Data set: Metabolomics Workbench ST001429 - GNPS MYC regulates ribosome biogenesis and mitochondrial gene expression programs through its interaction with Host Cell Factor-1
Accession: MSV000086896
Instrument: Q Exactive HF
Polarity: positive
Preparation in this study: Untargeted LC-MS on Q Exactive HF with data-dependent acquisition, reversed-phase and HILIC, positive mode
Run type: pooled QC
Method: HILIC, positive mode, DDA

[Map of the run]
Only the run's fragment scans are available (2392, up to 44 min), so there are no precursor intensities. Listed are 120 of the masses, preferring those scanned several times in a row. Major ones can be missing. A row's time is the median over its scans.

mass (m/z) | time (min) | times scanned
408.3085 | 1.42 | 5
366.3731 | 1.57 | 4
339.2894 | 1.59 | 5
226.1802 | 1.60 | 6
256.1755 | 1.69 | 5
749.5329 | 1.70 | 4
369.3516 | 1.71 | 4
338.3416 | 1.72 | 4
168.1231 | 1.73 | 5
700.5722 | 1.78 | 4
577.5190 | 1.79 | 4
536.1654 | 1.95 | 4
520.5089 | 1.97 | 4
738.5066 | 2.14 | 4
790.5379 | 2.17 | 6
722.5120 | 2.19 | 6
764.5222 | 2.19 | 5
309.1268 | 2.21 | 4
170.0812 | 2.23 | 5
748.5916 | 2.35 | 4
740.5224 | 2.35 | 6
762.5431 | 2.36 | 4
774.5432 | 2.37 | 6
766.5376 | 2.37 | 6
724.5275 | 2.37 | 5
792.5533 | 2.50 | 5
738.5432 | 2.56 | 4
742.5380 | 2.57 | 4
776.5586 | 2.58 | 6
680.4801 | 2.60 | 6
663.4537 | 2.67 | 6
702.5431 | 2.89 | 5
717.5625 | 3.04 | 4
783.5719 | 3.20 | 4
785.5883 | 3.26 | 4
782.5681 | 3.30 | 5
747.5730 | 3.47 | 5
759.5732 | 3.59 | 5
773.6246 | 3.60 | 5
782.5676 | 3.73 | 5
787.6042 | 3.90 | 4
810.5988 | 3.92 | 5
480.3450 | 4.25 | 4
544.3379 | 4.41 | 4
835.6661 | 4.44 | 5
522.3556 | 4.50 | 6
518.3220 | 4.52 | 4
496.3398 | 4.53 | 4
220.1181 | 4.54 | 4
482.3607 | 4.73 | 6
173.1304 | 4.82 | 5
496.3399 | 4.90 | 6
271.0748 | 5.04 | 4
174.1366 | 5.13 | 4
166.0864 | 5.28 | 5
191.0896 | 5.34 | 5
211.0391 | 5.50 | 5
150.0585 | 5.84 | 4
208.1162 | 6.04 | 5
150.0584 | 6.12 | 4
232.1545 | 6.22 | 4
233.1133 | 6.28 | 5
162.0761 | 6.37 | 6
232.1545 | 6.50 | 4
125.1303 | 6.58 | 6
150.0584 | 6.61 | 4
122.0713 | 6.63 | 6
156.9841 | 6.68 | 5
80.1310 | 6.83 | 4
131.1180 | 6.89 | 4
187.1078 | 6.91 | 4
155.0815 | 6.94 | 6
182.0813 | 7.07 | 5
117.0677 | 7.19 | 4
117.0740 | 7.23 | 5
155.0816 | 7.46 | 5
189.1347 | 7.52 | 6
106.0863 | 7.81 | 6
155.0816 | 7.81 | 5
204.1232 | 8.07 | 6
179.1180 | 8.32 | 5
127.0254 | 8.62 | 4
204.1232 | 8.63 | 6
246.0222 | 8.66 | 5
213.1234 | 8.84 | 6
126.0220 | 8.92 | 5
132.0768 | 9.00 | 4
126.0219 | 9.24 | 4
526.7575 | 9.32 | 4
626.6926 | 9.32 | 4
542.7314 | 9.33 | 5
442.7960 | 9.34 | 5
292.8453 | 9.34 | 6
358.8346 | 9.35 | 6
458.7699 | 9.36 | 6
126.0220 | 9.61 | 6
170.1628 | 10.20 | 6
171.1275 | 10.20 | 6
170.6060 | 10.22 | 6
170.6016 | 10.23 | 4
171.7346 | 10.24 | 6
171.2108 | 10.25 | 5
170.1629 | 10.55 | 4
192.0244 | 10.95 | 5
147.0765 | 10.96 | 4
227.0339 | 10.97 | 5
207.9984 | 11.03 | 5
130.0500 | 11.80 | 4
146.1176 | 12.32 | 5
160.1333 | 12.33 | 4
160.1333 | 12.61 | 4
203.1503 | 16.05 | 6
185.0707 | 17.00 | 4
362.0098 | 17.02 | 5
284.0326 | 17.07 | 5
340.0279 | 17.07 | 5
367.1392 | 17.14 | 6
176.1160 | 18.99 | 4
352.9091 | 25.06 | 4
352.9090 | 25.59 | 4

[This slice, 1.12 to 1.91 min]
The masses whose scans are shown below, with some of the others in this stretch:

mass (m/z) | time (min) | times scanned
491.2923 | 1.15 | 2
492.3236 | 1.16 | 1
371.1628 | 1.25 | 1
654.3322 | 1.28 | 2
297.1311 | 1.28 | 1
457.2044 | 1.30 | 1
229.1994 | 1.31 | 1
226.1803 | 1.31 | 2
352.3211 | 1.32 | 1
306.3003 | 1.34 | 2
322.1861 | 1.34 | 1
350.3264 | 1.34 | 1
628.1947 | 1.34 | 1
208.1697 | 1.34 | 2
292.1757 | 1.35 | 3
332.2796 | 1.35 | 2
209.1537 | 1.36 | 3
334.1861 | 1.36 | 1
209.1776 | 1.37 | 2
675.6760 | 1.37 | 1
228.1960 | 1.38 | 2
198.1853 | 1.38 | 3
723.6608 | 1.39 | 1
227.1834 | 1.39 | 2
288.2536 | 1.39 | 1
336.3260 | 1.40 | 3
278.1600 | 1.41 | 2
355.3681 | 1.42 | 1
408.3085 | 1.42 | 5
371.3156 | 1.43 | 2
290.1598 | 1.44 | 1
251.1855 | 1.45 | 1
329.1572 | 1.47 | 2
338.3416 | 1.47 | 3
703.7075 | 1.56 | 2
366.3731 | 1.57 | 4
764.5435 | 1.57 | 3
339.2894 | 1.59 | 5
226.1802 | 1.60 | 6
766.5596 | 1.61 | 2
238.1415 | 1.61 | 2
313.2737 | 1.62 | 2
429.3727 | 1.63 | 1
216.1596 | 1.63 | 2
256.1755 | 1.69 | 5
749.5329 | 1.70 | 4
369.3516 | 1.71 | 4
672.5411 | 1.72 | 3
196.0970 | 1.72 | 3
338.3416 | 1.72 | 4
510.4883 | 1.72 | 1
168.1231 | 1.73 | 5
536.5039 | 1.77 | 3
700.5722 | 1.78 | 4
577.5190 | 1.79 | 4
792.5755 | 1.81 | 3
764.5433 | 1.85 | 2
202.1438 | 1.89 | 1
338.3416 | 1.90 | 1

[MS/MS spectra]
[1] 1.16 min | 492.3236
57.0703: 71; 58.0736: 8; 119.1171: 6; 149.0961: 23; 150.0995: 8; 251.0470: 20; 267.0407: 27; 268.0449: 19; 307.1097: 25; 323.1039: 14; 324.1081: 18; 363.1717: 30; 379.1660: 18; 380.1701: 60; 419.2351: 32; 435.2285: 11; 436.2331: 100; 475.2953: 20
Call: Ion formula probably C28H47NO4P+. The call may need more than this one scan.

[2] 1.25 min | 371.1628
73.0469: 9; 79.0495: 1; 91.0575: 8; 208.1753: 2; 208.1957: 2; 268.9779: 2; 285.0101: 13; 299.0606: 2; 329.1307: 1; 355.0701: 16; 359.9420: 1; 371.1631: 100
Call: Reads as siloxane background ion. Confidence 0.95.

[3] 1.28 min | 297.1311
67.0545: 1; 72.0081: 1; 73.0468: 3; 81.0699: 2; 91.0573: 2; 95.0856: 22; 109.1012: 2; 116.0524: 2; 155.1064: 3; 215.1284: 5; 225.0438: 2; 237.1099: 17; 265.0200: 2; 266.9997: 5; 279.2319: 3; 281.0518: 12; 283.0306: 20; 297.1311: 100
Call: Ion formula C13H22NaO6+; adduct and structure open. This ion alone may not settle the call.

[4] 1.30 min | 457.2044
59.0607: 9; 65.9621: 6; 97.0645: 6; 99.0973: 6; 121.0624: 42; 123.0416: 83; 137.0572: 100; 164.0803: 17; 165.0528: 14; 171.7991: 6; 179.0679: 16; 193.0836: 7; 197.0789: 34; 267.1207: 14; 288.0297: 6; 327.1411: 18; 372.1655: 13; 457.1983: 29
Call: C20H34NaO10+; most likely C20H34O10 as [M+Na]+. No structure assigned. Confidence 0.80.
Fragment ions: m/z 97.0645 C6H9O+; m/z 121.0624 C6H10NaO+; m/z 123.0416 C5H8NaO2+; m/z 137.0572 C6H10NaO2+; m/z 165.0528 C7H10NaO3+; m/z 179.0679 C8H12NaO3+; m/z 193.0836 C9H14NaO3+; m/z 197.0789 C8H14NaO4+; m/z 267.1207 C12H20NaO5+; m/z 327.1411 C14H24NaO7+

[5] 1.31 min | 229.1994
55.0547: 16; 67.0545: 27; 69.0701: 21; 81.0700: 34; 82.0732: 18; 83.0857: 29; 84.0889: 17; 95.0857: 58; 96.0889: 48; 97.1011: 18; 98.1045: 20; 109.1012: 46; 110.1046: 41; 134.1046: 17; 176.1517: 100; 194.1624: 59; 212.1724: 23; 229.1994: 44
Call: Ion formula C13H26NO2+; adduct and structure open. The selected precursor is its M+1 isotope peak.

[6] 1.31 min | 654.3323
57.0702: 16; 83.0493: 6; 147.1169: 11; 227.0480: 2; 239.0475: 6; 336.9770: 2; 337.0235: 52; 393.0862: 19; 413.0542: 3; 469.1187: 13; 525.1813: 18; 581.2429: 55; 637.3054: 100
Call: [M+NH4]+ of C33H50O8P2; best candidate, uncertain: CC(C)(C)c1ccc(OP2(=O)OCC3(CO2)COP(=O)(Oc2ccc(C(C)(C)C)cc2C(C)(C)C)OC3)c(C(C)(C)C)c1. Confidence 0.65. Likely class: Organic phosphoric acids and derivatives.
Fragment ions: m/z 57.0702 C4H9+; m/z 83.0493 C5H7O+; m/z 147.1169 C11H15+; m/z 239.0475 C11H12O4P+; m/z 337.0235 C11H15O8P2+; m/z 393.0862 C15H23O8P2+; m/z 469.1187 C21H27O8P2+; m/z 525.1813 C25H35O8P2+; m/z 581.2429 C29H43O8P2+ loss of C4H11N; m/z 637.3054 C33H51O8P2+ loss of NH3
Structure candidates for C33H50O8P2 [M+NH4]+, most likely first: CC(C)(C)c1ccc(OP2(=O)OCC3(CO2)COP(=O)(Oc2ccc(C(C)(C)C)cc2C(C)(C)C)OC3)c(C(C)(C)C)c1 65%; not listed 35%

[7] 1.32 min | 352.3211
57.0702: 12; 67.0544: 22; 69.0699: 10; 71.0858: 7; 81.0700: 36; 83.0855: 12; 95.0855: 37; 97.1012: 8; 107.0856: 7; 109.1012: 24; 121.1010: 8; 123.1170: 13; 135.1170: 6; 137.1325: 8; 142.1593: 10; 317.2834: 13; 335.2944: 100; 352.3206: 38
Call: Tentatively the lipid FA 22:3 (C22H38O2, [M+NH4]+). Confidence 0.50.
Fragment ions: m/z 57.0702 C4H9+; m/z 67.0544 C5H7+; m/z 69.0699 C5H9+; m/z 71.0858 C5H11+; m/z 81.0700 C6H9+; m/z 83.0855 C6H11+; m/z 95.0855 C7H11+; m/z 97.1012 C7H13+; m/z 107.0856 C8H11+; m/z 109.1012 C8H13+; m/z 121.1010 C9H13+; m/z 123.1170 C9H15+; m/z 135.1170 C10H15+; m/z 137.1325 C10H17+; m/z 317.2834 C22H37O+ loss of H2O + NH3; m/z 335.2944 C22H39O2+ loss of NH3; m/z 352.3206 C22H42NO2+ (precursor)

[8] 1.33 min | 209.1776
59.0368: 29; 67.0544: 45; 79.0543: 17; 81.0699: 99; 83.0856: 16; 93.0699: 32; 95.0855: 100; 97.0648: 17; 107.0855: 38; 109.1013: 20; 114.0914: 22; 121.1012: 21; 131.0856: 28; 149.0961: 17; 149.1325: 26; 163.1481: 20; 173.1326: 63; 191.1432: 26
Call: Fragments with one fitting formula: 163.1481 C12H19+, 149.1325 C11H17+.

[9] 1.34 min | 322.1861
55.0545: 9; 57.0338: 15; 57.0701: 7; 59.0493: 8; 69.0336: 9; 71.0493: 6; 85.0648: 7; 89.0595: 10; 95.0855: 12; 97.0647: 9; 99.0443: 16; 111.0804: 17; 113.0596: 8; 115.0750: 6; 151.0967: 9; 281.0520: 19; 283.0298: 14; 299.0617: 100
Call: Fragments with one fitting formula: 151.0967 C6H15O4+, 115.0750 C6H11O2+, 113.0596 C6H9O2+, 111.0804 C7H11O+, 99.0443 C5H7O2+, 97.0647 C6H9O+, 95.0855 C7H11+, 89.0595 C4H9O2+, 85.0648 C5H9O+, 71.0493 C4H7O+, 69.0336 C4H5O+, 59.0493 C3H7O+, 57.0701 C4H9+, 57.0338 C3H5O+, 55.0545 C4H7+.

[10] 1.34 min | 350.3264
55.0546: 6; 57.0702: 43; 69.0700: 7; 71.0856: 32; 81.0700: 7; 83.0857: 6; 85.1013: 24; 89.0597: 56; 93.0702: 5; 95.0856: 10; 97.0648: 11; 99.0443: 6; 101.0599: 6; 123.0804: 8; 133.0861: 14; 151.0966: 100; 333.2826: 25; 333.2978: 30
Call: Tentatively 2-[2-(2-tridecoxyethoxy)ethoxy]ethanol, CCCCCCCCCCCCCOCCOCCOCCO or a related isomer (C19H40O4, [M+NH4]+). Confidence 0.54. Likely class: Organooxygen compounds.
Fragment ions: m/z 55.0546 C4H7+; m/z 57.0702 C4H9+; m/z 69.0700 C5H9+; m/z 71.0856 C5H11+; m/z 81.0700 C6H9+; m/z 83.0857 C6H11+; m/z 85.1013 C6H13+; m/z 93.0702 C7H9+; m/z 95.0856 C7H11+; m/z 97.0648 C6H9O+; m/z 99.0443 C5H7O2+; m/z 101.0599 C5H9O2+; m/z 123.0804 C8H11O+; m/z 151.0966 C6H15O4+

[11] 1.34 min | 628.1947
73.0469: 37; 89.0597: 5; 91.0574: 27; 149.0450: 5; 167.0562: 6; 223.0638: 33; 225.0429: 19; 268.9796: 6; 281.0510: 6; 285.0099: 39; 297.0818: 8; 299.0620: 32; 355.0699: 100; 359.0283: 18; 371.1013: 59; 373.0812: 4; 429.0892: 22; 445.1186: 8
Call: Reads as siloxane background ion. Confidence 0.95.

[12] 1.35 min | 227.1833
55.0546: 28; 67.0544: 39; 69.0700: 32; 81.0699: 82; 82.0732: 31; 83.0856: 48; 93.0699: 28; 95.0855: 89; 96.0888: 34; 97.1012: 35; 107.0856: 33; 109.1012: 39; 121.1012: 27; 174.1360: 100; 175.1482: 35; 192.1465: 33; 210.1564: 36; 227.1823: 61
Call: Ion formula C13H24NO2+; adduct and structure open. The selected precursor is its M+1 isotope peak. Confidence 0.98.

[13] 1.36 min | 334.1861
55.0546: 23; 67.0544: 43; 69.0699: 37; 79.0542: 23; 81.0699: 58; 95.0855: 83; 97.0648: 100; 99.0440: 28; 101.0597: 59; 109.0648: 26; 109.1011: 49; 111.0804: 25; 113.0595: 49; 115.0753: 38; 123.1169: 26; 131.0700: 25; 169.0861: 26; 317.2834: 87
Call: C15H28NO7+; most likely C15H24O7 as [M+NH4]+. No structure assigned. Confidence 0.86.
Fragment ions: m/z 55.0546 C4H7+; m/z 67.0544 C5H7+; m/z 69.0699 C5H9+; m/z 79.0542 C6H7+; m/z 81.0699 C6H9+; m/z 95.0855 C7H11+; m/z 97.0648 C6H9O+; m/z 99.0440 C5H7O2+; m/z 101.0597 C5H9O2+; m/z 109.0648 C7H9O+; m/z 109.1011 C8H13+; m/z 111.0804 C7H11O+; m/z 113.0595 C6H9O2+; m/z 115.0753 C6H11O2+; m/z 123.1169 C9H15+; m/z 131.0700 C6H11O3+; m/z 169.0861 C9H13O3+
Structure candidates for C15H24O7 [M+NH4]+, most likely first: CC1(C)OCC(C2OC(C)(C)OC2C2OC(C)(C)OC2=O)O1 11%; not listed 89%

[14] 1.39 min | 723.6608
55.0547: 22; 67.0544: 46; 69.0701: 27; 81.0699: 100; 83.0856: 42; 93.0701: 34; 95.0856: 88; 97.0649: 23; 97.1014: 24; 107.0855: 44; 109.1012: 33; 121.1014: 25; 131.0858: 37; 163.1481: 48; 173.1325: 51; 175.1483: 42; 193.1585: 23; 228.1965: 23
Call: Fragments with one fitting formula: 173.1325 C13H17+, 163.1481 C12H19+, 131.0858 C10H11+, 121.1014 C9H13+, 109.1012 C8H13+, 107.0855 C8H11+, 97.1014 C7H13+, 97.0649 C6H9O+, 95.0856 C7H11+, 93.0701 C7H9+, 83.0856 C6H11+, 81.0699 C6H9+, 69.0701 C5H9+, 67.0544 C5H7+, 55.0547 C4H7+.

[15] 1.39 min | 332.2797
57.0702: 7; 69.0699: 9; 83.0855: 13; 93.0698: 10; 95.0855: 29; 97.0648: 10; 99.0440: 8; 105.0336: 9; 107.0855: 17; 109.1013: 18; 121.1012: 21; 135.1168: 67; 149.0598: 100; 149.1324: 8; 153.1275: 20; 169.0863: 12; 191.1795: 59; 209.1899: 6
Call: Ion formula probably C18H38NO4+. Confidence 0.59.
Fragment ions: m/z 57.0702 C4H9+; m/z 69.0699 C5H9+; m/z 83.0855 C6H11+; m/z 93.0698 C7H9+; m/z 95.0855 C7H11+; m/z 97.0648 C6H9O+; m/z 99.0440 C5H7O2+; m/z 105.0336 C7H5O+; m/z 107.0855 C8H11+; m/z 109.1013 C8H13+; m/z 121.1012 C9H13+; m/z 135.1168 C10H15+; m/z 149.1324 C11H17+; m/z 153.1275 C10H17O+; m/z 169.0863 C9H13O3+
Structure candidates for C18H34O4 [M+NH4]+, most likely first: CC(C)CC(C)(C#CC(C)(CC(C)C)OCCO)OCCO 20%; not listed 80%

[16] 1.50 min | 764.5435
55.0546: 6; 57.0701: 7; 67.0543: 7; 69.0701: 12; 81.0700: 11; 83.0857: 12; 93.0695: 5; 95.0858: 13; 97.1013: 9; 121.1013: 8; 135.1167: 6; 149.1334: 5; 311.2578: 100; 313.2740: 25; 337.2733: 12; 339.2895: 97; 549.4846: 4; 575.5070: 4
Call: C40H79NO10P+; most likely C40H75O10P as [M+NH4]+. No structure assigned. Confidence 0.95. Likely class: Glycerophospholipids.
Fragment ions: m/z 55.0546 C4H7+; m/z 57.0701 C4H9+; m/z 67.0543 C5H7+; m/z 69.0701 C5H9+; m/z 81.0700 C6H9+; m/z 83.0857 C6H11+; m/z 93.0695 C7H9+; m/z 95.0858 C7H11+; m/z 97.1013 C7H13+; m/z 121.1013 C9H13+; m/z 135.1167 C10H15+; m/z 149.1334 C11H17+; m/z 311.2578 C19H35O3+; m/z 313.2740 C19H37O3+; m/z 337.2733 C21H37O3+; m/z 339.2895 C21H39O3+

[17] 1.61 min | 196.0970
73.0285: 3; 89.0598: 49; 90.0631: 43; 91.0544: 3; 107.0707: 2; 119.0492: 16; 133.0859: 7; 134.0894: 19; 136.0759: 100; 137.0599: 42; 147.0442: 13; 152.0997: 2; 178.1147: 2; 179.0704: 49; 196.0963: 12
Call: C10H14NO3+; most likely C10H13NO3 as [M+H]+. No structure assigned. Confidence 0.73.
Fragment ions: m/z 89.0598 C4H9O2+; m/z 119.0492 C8H7O+ loss of C2H7NO2; m/z 136.0759 C8H10NO+ loss of C2H4O2; m/z 137.0599 C8H9O2+ loss of C2H5NO; m/z 147.0442 C9H7O2+; m/z 179.0704 C10H11O3+ loss of NH3; m/z 196.0963 C10H14NO3+ (precursor)
Structure candidates for C10H13NO3 [M+H]+, most likely first: Tyrosine methyl ester, COC(=O)C(N)Cc1ccc(O)cc1 23%; not listed 77%

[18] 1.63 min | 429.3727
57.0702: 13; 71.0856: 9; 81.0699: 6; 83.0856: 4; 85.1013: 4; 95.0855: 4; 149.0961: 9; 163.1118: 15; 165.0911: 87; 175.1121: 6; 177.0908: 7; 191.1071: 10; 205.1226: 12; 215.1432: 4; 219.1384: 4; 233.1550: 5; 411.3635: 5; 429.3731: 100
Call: Ion formula C29H49O2+; adduct and structure open. Confidence 0.99. Likely class: Prenol lipids.
Fragment ions: m/z 57.0702 C4H9+; m/z 71.0856 C5H11+; m/z 81.0699 C6H9+; m/z 83.0856 C6H11+; m/z 85.1013 C6H13+; m/z 95.0855 C7H11+; m/z 149.0961 C10H13O+; m/z 163.1118 C11H15O+; m/z 165.0911 C10H13O2+; m/z 175.1121 C12H15O+; m/z 177.0908 C11H13O2+; m/z 191.1071 C12H15O2+; m/z 205.1226 C13H17O2+; m/z 215.1432 C15H19O+; m/z 219.1384 C14H19O2+; m/z 411.3635 C29H47O+ loss of H2O; m/z 429.3731 C29H49O2+ (precursor)

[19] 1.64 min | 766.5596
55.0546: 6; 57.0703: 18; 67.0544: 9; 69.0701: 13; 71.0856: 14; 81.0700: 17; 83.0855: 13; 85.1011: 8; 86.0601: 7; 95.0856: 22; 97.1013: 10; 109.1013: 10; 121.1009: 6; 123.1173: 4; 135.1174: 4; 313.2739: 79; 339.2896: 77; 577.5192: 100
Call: phosphatidylglycerol (or its isomer BMP); PG 34:1; C40H77O10P; [M+NH4]+.
Fragment ions: m/z 55.0546 C4H7+; m/z 57.0703 C4H9+; m/z 67.0544 C5H7+; m/z 69.0701 C5H9+; m/z 71.0856 C5H11+; m/z 81.0700 C6H9+; m/z 83.0855 C6H11+; m/z 85.1011 C6H13+; m/z 86.0601 C4H8NO+; m/z 95.0856 C7H11+; m/z 97.1013 C7H13+; m/z 109.1013 C8H13+; m/z 121.1009 C9H13+; m/z 135.1174 C10H15+; m/z 313.2739 C19H37O3+; m/z 339.2896 C21H39O3+; m/z 577.5192 C37H69O4+

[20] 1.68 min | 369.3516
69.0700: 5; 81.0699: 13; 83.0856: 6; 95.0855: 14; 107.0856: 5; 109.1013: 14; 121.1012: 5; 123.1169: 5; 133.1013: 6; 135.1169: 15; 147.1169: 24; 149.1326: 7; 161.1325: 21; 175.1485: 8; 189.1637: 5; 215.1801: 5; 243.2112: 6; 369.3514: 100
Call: Ion formula C27H45+; adduct and structure open. Confidence 1.00. Likely class: Steroids and steroid derivatives. Possibly formed in the source.
Fragment ions: m/z 69.0700 C5H9+; m/z 81.0699 C6H9+; m/z 83.0856 C6H11+; m/z 95.0855 C7H11+; m/z 107.0856 C8H11+; m/z 109.1013 C8H13+; m/z 121.1012 C9H13+; m/z 123.1169 C9H15+; m/z 133.1013 C10H13+; m/z 135.1169 C10H15+; m/z 147.1169 C11H15+; m/z 149.1326 C11H17+; m/z 161.1325 C12H17+; m/z 175.1485 C13H19+; m/z 189.1637 C14H21+; m/z 215.1801 C16H23+; m/z 243.2112 C18H27+; m/z 369.3514 C27H45+ (precursor)

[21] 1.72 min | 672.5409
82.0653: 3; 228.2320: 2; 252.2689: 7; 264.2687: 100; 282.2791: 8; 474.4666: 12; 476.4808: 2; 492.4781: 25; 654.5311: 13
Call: The fragments point to hexosylceramide: HexCer 18:1;O2/14:0, C38H73NO8, [M+H]+.
Fragment ions: m/z 252.2689 C17H34N+; m/z 264.2687 C18H34N+; m/z 282.2791 C18H36NO+; m/z 474.4666 C32H60NO+; m/z 492.4781 C32H62NO2+; m/z 654.5311 C38H72NO7+ loss of H2O

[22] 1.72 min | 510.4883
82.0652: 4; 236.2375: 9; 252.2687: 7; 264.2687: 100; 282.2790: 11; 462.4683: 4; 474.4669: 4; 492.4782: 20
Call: Cer 18:1;O2/14:0, C32H63NO3, [M+H]+; ceramide by its class-specific fragments.
Fragment ions: m/z 236.2375 C16H30N+; m/z 252.2687 C17H34N+; m/z 264.2687 C18H34N+; m/z 282.2790 C18H36NO+; m/z 474.4669 C32H60NO+ loss of 2 H2O; m/z 492.4782 C32H62NO2+ loss of H2O

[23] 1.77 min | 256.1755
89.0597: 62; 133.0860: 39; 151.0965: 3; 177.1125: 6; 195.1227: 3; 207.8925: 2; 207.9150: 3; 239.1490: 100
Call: pentaethylene glycol, OCCOCCOCCOCCOCCO; C10H22O6, [M+NH4]+. No standard was run. Confidence 0.91.
Fragment ions: m/z 89.0597 C4H9O2+; m/z 133.0860 C6H13O3+; m/z 177.1125 C8H17O4+; m/z 239.1490 C10H23O6+ loss of NH3
Structure candidates for C10H22O6 [M+NH4]+, most likely first: pentaethylene glycol, OCCOCCOCCOCCOCCO 91%; not listed 9%

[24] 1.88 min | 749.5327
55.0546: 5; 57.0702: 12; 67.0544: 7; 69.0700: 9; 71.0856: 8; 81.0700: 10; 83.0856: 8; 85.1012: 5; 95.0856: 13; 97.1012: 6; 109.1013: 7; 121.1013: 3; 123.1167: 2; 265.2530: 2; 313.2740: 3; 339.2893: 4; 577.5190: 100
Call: C40H78O10P+; most likely C40H77O10P as [M+H]+. No structure assigned. Confidence 0.97. Likely class: Glycerophospholipids.
Fragment ions: m/z 55.0546 C4H7+; m/z 57.0702 C4H9+; m/z 67.0544 C5H7+; m/z 69.0700 C5H9+; m/z 71.0856 C5H11+; m/z 81.0700 C6H9+; m/z 83.0856 C6H11+; m/z 85.1012 C6H13+; m/z 95.0856 C7H11+; m/z 97.1012 C7H13+; m/z 109.1013 C8H13+; m/z 339.2893 C21H39O3+; m/z 577.5190 C37H69O4+

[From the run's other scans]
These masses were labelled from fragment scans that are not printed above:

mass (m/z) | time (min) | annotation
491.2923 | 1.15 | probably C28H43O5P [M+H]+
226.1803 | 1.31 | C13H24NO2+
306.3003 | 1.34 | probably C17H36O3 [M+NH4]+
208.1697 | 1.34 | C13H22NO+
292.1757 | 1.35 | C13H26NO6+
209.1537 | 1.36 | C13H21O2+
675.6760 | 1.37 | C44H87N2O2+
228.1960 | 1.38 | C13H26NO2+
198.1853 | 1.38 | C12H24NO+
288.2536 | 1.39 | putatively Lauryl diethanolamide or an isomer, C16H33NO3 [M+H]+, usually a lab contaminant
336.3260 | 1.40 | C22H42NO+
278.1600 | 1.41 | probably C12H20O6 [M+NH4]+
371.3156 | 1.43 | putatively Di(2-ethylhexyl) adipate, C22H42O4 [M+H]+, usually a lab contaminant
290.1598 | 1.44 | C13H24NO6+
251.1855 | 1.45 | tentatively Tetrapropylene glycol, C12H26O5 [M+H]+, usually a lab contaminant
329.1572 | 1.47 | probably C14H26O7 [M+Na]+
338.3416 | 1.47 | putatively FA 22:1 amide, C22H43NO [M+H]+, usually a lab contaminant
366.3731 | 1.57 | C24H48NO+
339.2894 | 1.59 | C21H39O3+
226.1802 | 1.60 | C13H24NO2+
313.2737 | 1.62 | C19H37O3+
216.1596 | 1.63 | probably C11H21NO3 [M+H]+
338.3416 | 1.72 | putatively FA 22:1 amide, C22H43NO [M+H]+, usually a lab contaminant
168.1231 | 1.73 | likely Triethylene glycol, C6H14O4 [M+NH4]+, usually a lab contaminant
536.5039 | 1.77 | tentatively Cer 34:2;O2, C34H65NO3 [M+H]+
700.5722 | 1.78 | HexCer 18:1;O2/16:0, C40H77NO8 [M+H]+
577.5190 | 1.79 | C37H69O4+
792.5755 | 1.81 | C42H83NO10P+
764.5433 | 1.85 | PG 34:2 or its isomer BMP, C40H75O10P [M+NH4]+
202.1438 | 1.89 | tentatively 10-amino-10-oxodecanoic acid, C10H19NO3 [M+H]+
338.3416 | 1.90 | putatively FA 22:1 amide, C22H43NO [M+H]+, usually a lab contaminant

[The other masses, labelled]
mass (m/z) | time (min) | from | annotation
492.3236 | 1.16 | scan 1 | tentatively C28H47NO4P+
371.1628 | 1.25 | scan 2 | probably a siloxane background ion
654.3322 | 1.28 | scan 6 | tentatively CC(C)(C)c1ccc(OP2(=O)OCC3(CO2)COP(=O)(Oc2ccc(C(C)(C)C)cc2C(C)(C)C)OC3)c(C(C)(C)C)c1, C33H50O8P2 [M+NH4]+, usually a lab contaminant
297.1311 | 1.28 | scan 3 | probably C13H22NaO6+
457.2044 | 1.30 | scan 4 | probably C20H34O10 [M+Na]+
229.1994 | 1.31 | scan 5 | perhaps an isotope peak of C13H26NO2+
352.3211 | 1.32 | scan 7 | tentatively FA 22:3, C22H38O2 [M+NH4]+
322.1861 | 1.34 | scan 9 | no label
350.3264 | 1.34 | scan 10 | tentatively 2-[2-(2-tridecoxyethoxy)ethoxy]ethanol or an isomer, C19H40O4 [M+NH4]+, usually a lab contaminant
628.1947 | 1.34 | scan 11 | probably a siloxane background ion
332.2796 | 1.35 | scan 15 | tentatively C18H38NO4+
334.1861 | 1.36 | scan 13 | probably C15H24O7 [M+NH4]+
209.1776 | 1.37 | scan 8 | no label
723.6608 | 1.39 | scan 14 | no label
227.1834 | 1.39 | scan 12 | perhaps an isotope peak of C13H24NO2+
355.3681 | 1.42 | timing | probably [M+NH4]+ of the molecule that gives 338.3416 (putatively FA 22:1 amide), usually a lab contaminant
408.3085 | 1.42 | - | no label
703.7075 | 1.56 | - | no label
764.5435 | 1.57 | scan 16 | probably C40H75O10P [M+NH4]+
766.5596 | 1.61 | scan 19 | PG 34:1 or its isomer BMP, C40H77O10P [M+NH4]+
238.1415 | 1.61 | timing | probably [M+Na]+ of the molecule that gives 216.1596 (C11H21NO3)
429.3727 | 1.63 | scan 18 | C29H49O2+
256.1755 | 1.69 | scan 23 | pentaethylene glycol, C10H22O6 [M+NH4]+, usually a lab contaminant
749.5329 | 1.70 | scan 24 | probably C40H77O10P [M+H]+
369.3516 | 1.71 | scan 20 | C27H45+
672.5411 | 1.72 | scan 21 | HexCer 18:1;O2/14:0, C38H73NO8 [M+H]+
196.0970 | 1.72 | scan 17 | probably C10H13NO3 [M+H]+
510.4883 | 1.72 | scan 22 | Cer 18:1;O2/14:0, C32H63NO3 [M+H]+

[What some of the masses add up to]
- At 1.47 min, 2 masses probably come from one molecule, putatively FA 22:1 amide (C22H43NO), usually a lab contaminant: 338.3416 [M+H]+ and 355.3681 [M+NH4]+.
- At 1.63 min, 2 masses probably come from one molecule, C11H21NO3: 216.1596 [M+H]+ and 238.1415 [M+Na]+.